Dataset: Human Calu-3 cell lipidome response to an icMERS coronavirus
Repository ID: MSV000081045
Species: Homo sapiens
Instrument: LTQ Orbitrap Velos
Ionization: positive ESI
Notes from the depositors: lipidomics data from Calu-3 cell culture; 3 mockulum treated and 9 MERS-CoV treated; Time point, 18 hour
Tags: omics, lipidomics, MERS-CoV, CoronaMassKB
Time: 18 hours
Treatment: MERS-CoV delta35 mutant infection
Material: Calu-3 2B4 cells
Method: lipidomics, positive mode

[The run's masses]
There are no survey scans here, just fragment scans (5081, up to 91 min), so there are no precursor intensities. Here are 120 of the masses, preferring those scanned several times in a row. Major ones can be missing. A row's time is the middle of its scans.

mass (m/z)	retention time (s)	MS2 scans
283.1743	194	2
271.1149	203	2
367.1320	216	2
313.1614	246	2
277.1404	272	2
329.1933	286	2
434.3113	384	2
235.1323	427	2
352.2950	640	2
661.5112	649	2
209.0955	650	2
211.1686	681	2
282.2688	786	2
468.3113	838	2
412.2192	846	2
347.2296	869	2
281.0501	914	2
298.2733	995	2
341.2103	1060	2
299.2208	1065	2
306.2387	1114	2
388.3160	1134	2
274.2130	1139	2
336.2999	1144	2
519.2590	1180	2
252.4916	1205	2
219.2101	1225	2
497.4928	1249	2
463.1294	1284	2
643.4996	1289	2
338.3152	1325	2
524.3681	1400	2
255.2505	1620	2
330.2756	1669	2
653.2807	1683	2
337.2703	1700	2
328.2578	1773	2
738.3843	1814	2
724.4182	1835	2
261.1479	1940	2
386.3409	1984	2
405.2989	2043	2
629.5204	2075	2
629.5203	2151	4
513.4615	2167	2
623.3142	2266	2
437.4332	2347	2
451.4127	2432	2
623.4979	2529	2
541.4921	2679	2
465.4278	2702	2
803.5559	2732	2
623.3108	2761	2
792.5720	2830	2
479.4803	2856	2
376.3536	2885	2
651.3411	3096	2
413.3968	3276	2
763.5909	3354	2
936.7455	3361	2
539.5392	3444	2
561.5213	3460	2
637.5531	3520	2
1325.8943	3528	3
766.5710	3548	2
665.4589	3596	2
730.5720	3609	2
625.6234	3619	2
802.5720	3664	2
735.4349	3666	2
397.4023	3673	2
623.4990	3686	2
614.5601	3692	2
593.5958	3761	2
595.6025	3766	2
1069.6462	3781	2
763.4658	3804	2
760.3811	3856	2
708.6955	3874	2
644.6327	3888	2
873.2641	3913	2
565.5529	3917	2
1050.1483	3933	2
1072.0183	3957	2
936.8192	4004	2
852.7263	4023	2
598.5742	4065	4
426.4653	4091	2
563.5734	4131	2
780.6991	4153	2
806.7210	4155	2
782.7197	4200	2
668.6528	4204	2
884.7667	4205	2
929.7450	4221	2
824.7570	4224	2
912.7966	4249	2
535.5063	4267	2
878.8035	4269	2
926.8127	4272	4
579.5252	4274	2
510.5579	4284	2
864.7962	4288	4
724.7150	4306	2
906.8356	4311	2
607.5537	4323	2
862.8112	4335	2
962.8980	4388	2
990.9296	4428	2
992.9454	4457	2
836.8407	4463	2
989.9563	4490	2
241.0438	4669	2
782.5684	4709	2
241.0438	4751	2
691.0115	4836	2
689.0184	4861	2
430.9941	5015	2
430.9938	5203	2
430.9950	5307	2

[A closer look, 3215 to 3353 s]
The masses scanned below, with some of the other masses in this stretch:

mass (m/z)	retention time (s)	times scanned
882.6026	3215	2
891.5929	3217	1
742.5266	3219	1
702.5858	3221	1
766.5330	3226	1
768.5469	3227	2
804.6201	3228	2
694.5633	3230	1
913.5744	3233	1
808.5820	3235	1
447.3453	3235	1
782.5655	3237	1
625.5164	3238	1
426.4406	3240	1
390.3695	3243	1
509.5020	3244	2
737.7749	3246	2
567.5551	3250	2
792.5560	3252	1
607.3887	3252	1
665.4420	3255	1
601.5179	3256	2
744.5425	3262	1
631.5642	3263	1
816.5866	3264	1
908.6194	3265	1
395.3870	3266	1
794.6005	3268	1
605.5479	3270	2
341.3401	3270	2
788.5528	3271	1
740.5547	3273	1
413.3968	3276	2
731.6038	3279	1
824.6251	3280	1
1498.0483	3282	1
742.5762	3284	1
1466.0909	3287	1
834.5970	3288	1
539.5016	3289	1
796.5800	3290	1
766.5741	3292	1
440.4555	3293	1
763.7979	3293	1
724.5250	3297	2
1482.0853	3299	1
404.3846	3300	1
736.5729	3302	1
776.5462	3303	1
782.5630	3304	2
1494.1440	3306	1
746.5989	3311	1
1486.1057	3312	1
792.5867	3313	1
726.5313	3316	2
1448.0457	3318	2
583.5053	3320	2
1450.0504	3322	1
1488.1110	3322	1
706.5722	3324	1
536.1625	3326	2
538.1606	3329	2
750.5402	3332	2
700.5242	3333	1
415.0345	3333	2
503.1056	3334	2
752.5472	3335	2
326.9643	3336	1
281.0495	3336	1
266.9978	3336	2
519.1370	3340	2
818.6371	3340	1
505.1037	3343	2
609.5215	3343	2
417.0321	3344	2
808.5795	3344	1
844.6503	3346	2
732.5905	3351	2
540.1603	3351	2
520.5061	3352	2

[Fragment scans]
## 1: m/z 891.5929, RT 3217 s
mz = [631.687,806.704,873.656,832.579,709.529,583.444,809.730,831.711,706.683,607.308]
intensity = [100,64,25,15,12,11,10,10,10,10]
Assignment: Ion formula probably C47H88O13P+. This ion alone may not settle the call. Some main peaks are unassigned, so the spectrum may be mixed.

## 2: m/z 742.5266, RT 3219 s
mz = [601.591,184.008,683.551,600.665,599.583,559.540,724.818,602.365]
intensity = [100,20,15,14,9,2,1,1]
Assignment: Ion formula probably C41H75NO8P+. What was isolated is the M+2 isotope of that ion.

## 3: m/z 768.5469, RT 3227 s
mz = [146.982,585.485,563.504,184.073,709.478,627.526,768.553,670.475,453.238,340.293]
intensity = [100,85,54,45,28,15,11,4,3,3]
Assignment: Ion formula probably C41H80NNaO8P+. (p = 0.74). Class: Glycerophospholipids.
Fragment ions: 768.553 precursor; 709.478 C38H71NaO8P+ (C3H9N lost); 585.485 C36H66NaO4+ (C5H14NO4P lost); 146.982 C2H5NaO4P+

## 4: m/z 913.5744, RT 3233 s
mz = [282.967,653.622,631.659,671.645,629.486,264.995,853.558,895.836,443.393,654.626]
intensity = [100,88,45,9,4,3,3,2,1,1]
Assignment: Ion formula probably C47H87NaO13P+. A better scan would help confirm this.

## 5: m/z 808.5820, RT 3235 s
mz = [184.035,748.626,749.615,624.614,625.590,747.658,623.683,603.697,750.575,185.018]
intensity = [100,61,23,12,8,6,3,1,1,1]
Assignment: Ion formula probably C46H83NO8P+. A better scan would help confirm this.

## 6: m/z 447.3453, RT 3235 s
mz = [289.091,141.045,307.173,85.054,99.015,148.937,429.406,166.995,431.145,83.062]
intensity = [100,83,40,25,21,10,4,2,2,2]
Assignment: Ion formula probably C28H47O4+. A better scan would help confirm this. Some main peaks are unassigned, so the spectrum may be mixed.

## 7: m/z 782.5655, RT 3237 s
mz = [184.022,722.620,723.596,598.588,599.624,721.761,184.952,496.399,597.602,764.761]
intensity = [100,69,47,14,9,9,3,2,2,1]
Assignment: Ion formula C44H81NO8P+; adduct and structure open.

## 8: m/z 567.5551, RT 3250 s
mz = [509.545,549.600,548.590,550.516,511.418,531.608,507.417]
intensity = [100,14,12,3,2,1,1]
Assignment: Reads as inorganic or metal-containing ion. (p = 0.65)

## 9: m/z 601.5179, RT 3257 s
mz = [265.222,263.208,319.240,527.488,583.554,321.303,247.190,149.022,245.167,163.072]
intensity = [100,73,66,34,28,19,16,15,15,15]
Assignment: Ion formula probably C39H69O4+. A better scan would help confirm this. Some main peaks are unassigned, so the spectrum may be mixed.

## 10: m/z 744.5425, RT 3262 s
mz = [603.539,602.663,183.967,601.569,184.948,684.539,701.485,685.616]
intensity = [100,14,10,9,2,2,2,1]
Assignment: Ion formula probably C41H77NO8P+. What was isolated is the M+2 isotope of that ion.

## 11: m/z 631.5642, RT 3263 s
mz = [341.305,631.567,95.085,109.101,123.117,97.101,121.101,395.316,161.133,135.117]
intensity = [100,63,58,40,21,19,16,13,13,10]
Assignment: C41H75O4+; most likely C41H76O5 as [M+H-H2O]+. No structure assigned. (p = 0.91). Class: Glycerolipids.
Fragment ions: 631.567 precursor; 395.316 C24H43O4+; 341.305 C21H41O3+; 161.133 C12H17+; 135.117 C10H15+; 123.117 C9H15+; 121.101 C9H13+; 109.101 C8H13+; 97.101 C7H13+; 95.085 C7H11+

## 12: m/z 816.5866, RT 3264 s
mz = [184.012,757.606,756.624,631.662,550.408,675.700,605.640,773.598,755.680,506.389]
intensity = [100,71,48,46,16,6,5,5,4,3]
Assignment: Ion formula probably C46H84NNaO7P+. This ion alone may not settle the call. Some main peaks are unassigned, so the spectrum may be mixed.

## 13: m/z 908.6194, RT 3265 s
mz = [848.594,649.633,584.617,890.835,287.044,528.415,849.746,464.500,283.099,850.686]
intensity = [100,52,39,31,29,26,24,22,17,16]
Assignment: Ion formula probably C47H91NO13P+. A better scan would help confirm this.

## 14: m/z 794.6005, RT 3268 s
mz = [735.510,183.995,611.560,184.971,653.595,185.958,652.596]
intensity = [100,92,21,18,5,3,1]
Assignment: Ion formula C46H85NO7P+; adduct and structure open. A better scan would help confirm this.

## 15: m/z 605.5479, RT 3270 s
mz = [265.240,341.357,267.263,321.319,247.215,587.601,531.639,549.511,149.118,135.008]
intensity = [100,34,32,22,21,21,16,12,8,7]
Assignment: Ion formula C39H73O4+; adduct and structure open. A better scan would help confirm this. Some main peaks are unassigned, so the spectrum may be mixed.

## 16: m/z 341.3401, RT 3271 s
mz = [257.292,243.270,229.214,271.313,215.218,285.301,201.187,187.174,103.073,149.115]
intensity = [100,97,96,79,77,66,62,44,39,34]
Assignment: Ion formula C22H45O2+; adduct and structure open. A better scan would help confirm this. Some main peaks are unassigned, so the spectrum may be mixed.

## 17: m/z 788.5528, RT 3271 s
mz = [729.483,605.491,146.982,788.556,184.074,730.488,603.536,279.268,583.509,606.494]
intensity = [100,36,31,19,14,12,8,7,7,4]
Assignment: Probably PC O-36:5, C44H80NO7P, as [M+Na]+. (p = 0.88).
Fragment ions: 788.556 precursor; 729.483 C41H71NaO7P+ (C3H9N lost); 603.536 C39H71O4+ (C5H9NNaO3P lost); 583.509 C39H67O3+; 279.268 C19H35O+; 146.982 C2H5NaO4P+

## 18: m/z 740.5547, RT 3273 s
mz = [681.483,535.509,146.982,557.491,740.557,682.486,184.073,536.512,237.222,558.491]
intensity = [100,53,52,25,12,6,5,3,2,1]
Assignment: Tentatively the lipid PC O-32:1 (C40H80NO7P, [M+Na]+). (p = 0.55).
Fragment ions: 740.557 precursor; 681.483 C37H71NaO7P+ (C3H9N lost); 557.491 C35H66NaO3+ (C5H14NO4P lost); 146.982 C2H5NaO4P+

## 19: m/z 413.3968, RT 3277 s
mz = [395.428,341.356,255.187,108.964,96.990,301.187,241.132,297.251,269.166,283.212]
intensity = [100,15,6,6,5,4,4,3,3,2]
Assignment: Ion formula probably C26H53O3+. A better scan would help confirm this. Some main peaks are unassigned, so the spectrum may be mixed.

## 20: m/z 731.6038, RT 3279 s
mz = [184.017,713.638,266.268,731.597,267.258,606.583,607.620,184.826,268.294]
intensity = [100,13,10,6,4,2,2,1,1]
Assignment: Ion formula C41H84N2O6P+; adduct and structure open. A better scan would help confirm this. (p = 0.92).
Fragment ions: 184.017 C7H7NO3P+

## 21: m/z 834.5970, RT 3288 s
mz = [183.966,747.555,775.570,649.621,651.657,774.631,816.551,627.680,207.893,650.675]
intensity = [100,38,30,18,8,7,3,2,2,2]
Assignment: Ion formula probably C48H85NO8P+. A better scan would help confirm this.

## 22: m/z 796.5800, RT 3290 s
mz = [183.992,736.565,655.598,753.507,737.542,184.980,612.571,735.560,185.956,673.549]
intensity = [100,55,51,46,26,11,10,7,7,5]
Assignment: Tentatively the lipid PE 40:4 (C45H82NO8P, [M+H]+). A better scan would help confirm this. (p = 0.66).
Fragment ions: 736.565 C43H79NO6P+ (C2H4O2 lost); 612.571 C41H74NO2+ (C4H9O6P lost); 183.992 C7H5O4P+•

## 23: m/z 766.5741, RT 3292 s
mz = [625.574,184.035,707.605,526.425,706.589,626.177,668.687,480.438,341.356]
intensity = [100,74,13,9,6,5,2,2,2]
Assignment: Ion formula probably C44H81NO7P+. A better scan would help confirm this.

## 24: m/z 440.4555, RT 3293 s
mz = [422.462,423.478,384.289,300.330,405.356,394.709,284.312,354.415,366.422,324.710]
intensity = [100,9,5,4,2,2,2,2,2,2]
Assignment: Ion formula probably C27H58N3O+. A better scan would help confirm this. Some main peaks are unassigned, so the spectrum may be mixed.

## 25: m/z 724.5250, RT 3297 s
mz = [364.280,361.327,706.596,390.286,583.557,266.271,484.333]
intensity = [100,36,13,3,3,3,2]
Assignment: Ion formula probably C41H75NO7P+. A better scan would help confirm this.

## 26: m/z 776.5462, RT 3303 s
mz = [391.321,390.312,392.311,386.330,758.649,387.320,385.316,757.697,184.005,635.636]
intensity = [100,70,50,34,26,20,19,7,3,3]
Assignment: Ion formula probably C45H77NO7P+. What was isolated is the M+2 isotope of that ion. (p = 0.82)

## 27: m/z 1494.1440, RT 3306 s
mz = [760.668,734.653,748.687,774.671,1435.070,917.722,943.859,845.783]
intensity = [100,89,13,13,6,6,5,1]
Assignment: Ion formula probably C80H164N2NaO16P2+. This ion alone may not settle the call. Some main peaks are unassigned, so the spectrum may be mixed.

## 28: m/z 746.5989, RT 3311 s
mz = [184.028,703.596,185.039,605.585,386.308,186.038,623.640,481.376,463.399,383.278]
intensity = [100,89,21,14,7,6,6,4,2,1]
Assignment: Mass differences fit HNCO to 703.596, C2H8NO4P to 605.585. Formula: undetermined. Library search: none.

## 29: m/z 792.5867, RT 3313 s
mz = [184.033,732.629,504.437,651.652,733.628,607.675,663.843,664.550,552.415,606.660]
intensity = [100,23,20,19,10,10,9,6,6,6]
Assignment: Ion formula probably C46H83NO7P+. Some main peaks are unassigned, so the spectrum may be mixed.

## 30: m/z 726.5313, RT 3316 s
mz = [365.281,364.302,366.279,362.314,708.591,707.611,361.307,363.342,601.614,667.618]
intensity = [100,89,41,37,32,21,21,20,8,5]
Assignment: Ion formula probably C41H75NO7P+. What was isolated is the M+2 isotope of that ion.

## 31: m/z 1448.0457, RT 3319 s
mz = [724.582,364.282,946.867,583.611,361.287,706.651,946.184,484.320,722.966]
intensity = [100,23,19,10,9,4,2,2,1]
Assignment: Ion formula probably C82H149N2O14P2+. This ion alone may not settle the call. Some main peaks are unassigned, so the spectrum may be mixed.

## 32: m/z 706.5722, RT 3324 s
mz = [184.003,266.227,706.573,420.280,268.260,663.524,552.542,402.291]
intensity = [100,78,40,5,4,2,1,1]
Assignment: Ion formula probably C39H81NO7P+. A better scan would help confirm this.

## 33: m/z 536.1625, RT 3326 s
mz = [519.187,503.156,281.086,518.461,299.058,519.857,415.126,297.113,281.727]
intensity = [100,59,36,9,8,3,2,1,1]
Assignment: Reads as siloxane background ion. A better scan would help confirm this. (p = 0.93)

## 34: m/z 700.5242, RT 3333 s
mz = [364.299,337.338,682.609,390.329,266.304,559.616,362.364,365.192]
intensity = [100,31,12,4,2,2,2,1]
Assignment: Ion formula C39H75NO7P+; adduct and structure open. (p = 0.97) Class: Glycerophospholipids. A better scan would help confirm this.

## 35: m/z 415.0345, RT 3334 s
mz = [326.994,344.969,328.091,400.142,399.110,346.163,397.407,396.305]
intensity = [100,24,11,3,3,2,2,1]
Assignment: Reads as inorganic or metal-containing ion. A better scan would help confirm this. (p = 0.78)

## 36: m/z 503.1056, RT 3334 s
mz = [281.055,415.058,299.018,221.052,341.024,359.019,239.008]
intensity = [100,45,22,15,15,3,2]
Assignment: Reads as siloxane background ion. A better scan would help confirm this. (p = 0.93)

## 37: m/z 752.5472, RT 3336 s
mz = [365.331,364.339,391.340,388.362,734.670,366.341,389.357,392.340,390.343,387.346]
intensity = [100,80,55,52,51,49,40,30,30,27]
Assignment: Ion formula probably C43H77NO7P+. What was isolated is the M+2 isotope of that ion.

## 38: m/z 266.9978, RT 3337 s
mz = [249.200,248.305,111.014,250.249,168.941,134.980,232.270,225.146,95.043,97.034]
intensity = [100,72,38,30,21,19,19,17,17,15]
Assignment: Reads as inorganic or metal-containing ion. A better scan would help confirm this. (p = 0.78)

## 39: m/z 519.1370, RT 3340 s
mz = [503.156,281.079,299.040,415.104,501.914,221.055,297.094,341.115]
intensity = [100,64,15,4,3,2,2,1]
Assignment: Reads as siloxane background ion. A better scan would help confirm this. (p = 0.93)

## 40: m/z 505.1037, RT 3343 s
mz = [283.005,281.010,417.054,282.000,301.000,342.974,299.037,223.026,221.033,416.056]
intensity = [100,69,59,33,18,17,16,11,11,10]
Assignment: Reads as siloxane background ion. A better scan would help confirm this. (p = 0.93)

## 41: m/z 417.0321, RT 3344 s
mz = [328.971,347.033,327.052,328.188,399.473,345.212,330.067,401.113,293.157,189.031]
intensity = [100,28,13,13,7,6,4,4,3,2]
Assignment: Reads as inorganic or metal-containing ion. A better scan would help confirm this. (p = 0.78)

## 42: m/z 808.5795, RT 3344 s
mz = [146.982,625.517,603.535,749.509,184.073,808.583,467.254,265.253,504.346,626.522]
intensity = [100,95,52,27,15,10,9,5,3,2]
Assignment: Ion formula C44H84NNaO8P+; adduct and structure open. (p = 0.95). Class: Glycerophospholipids.
Fragment ions: 808.583 precursor; 749.509 C41H75NaO8P+ (C3H9N lost); 467.254 C23H41NaO6P+; 265.253 C18H33O+; 146.982 C2H5NaO4P+

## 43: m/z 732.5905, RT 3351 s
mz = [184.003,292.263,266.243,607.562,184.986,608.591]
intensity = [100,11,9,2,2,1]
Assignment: Ion formula probably C41H83NO7P+. A better scan would help confirm this.

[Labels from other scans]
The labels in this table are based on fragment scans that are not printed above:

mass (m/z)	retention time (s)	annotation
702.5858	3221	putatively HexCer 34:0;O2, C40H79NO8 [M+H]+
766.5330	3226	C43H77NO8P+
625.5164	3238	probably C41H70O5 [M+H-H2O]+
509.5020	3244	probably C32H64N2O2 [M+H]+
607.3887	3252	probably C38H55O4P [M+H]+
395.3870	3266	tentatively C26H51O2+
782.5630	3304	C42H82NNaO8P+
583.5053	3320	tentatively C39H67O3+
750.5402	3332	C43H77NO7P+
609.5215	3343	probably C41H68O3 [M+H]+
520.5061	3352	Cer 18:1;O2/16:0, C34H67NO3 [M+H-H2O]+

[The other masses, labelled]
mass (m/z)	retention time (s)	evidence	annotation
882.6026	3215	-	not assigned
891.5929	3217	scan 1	tentatively C47H88O13P+ (the spectrum may be mixed)
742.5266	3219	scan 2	perhaps an isotope peak of C41H75NO8P+
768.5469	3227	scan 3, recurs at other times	tentatively C41H80NNaO8P+ (perhaps background, or a peak's tail)
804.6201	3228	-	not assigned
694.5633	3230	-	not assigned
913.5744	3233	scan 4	tentatively C47H87NaO13P+
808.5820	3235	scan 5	tentatively C46H83NO8P+
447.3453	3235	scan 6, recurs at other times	tentatively C28H47O4+ (the spectrum may be mixed) (perhaps background, or a peak's tail)
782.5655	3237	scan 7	probably C44H81NO8P+
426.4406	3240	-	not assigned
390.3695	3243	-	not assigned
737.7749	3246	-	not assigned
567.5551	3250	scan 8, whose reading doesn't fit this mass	not assigned
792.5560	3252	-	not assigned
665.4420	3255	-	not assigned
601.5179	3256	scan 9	tentatively C39H69O4+ (the spectrum may be mixed)
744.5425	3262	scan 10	perhaps an isotope peak of C41H77NO8P+
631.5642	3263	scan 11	probably C41H76O5 [M+H-H2O]+
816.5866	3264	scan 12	tentatively C46H84NNaO7P+ (the spectrum may be mixed)
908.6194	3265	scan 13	tentatively C47H91NO13P+
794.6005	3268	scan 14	probably C46H85NO7P+
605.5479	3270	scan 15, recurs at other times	probably C39H73O4+ (the spectrum may be mixed) (perhaps background, or a peak's tail)
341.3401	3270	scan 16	probably C22H45O2+ (the spectrum may be mixed)
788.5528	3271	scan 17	likely PC O-36:5, C44H80NO7P [M+Na]+
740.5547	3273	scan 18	tentatively PC O-32:1, C40H80NO7P [M+Na]+
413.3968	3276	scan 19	tentatively C26H53O3+ (the spectrum may be mixed)
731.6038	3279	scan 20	probably C41H84N2O6P+
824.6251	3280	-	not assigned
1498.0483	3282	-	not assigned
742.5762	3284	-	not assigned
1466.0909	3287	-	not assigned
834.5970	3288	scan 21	tentatively C48H85NO8P+
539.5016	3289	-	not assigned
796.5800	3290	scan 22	tentatively PE 40:4, C45H82NO8P [M+H]+
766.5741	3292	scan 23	tentatively C44H81NO7P+
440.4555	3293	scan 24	tentatively C27H58N3O+ (the spectrum may be mixed)
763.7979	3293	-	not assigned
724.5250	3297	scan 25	tentatively C41H75NO7P+
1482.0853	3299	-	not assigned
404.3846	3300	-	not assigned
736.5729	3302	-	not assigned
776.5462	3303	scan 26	perhaps an isotope peak of C45H77NO7P+
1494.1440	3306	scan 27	tentatively C80H164N2NaO16P2+ (the spectrum may be mixed)
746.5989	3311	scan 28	not assigned
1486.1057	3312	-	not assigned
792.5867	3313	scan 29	tentatively C46H83NO7P+ (the spectrum may be mixed)
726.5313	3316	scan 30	perhaps an isotope peak of C41H75NO7P+
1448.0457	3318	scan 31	tentatively C82H149N2O14P2+ (the spectrum may be mixed)
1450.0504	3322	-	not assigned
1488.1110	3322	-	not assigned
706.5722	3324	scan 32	tentatively C39H81NO7P+
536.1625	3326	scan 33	probably a siloxane background ion
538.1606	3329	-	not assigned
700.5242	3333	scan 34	probably C39H75NO7P+
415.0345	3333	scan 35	probably an inorganic or metal-containing ion
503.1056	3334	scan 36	probably a siloxane background ion
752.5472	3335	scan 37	perhaps an isotope peak of C43H77NO7P+
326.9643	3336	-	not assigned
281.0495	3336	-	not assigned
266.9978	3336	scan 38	probably an inorganic or metal-containing ion
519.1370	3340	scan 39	probably a siloxane background ion
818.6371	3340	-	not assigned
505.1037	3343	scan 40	probably a siloxane background ion
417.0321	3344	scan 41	probably an inorganic or metal-containing ion
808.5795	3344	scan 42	C44H84NNaO8P+
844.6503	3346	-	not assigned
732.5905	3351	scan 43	tentatively C41H83NO7P+
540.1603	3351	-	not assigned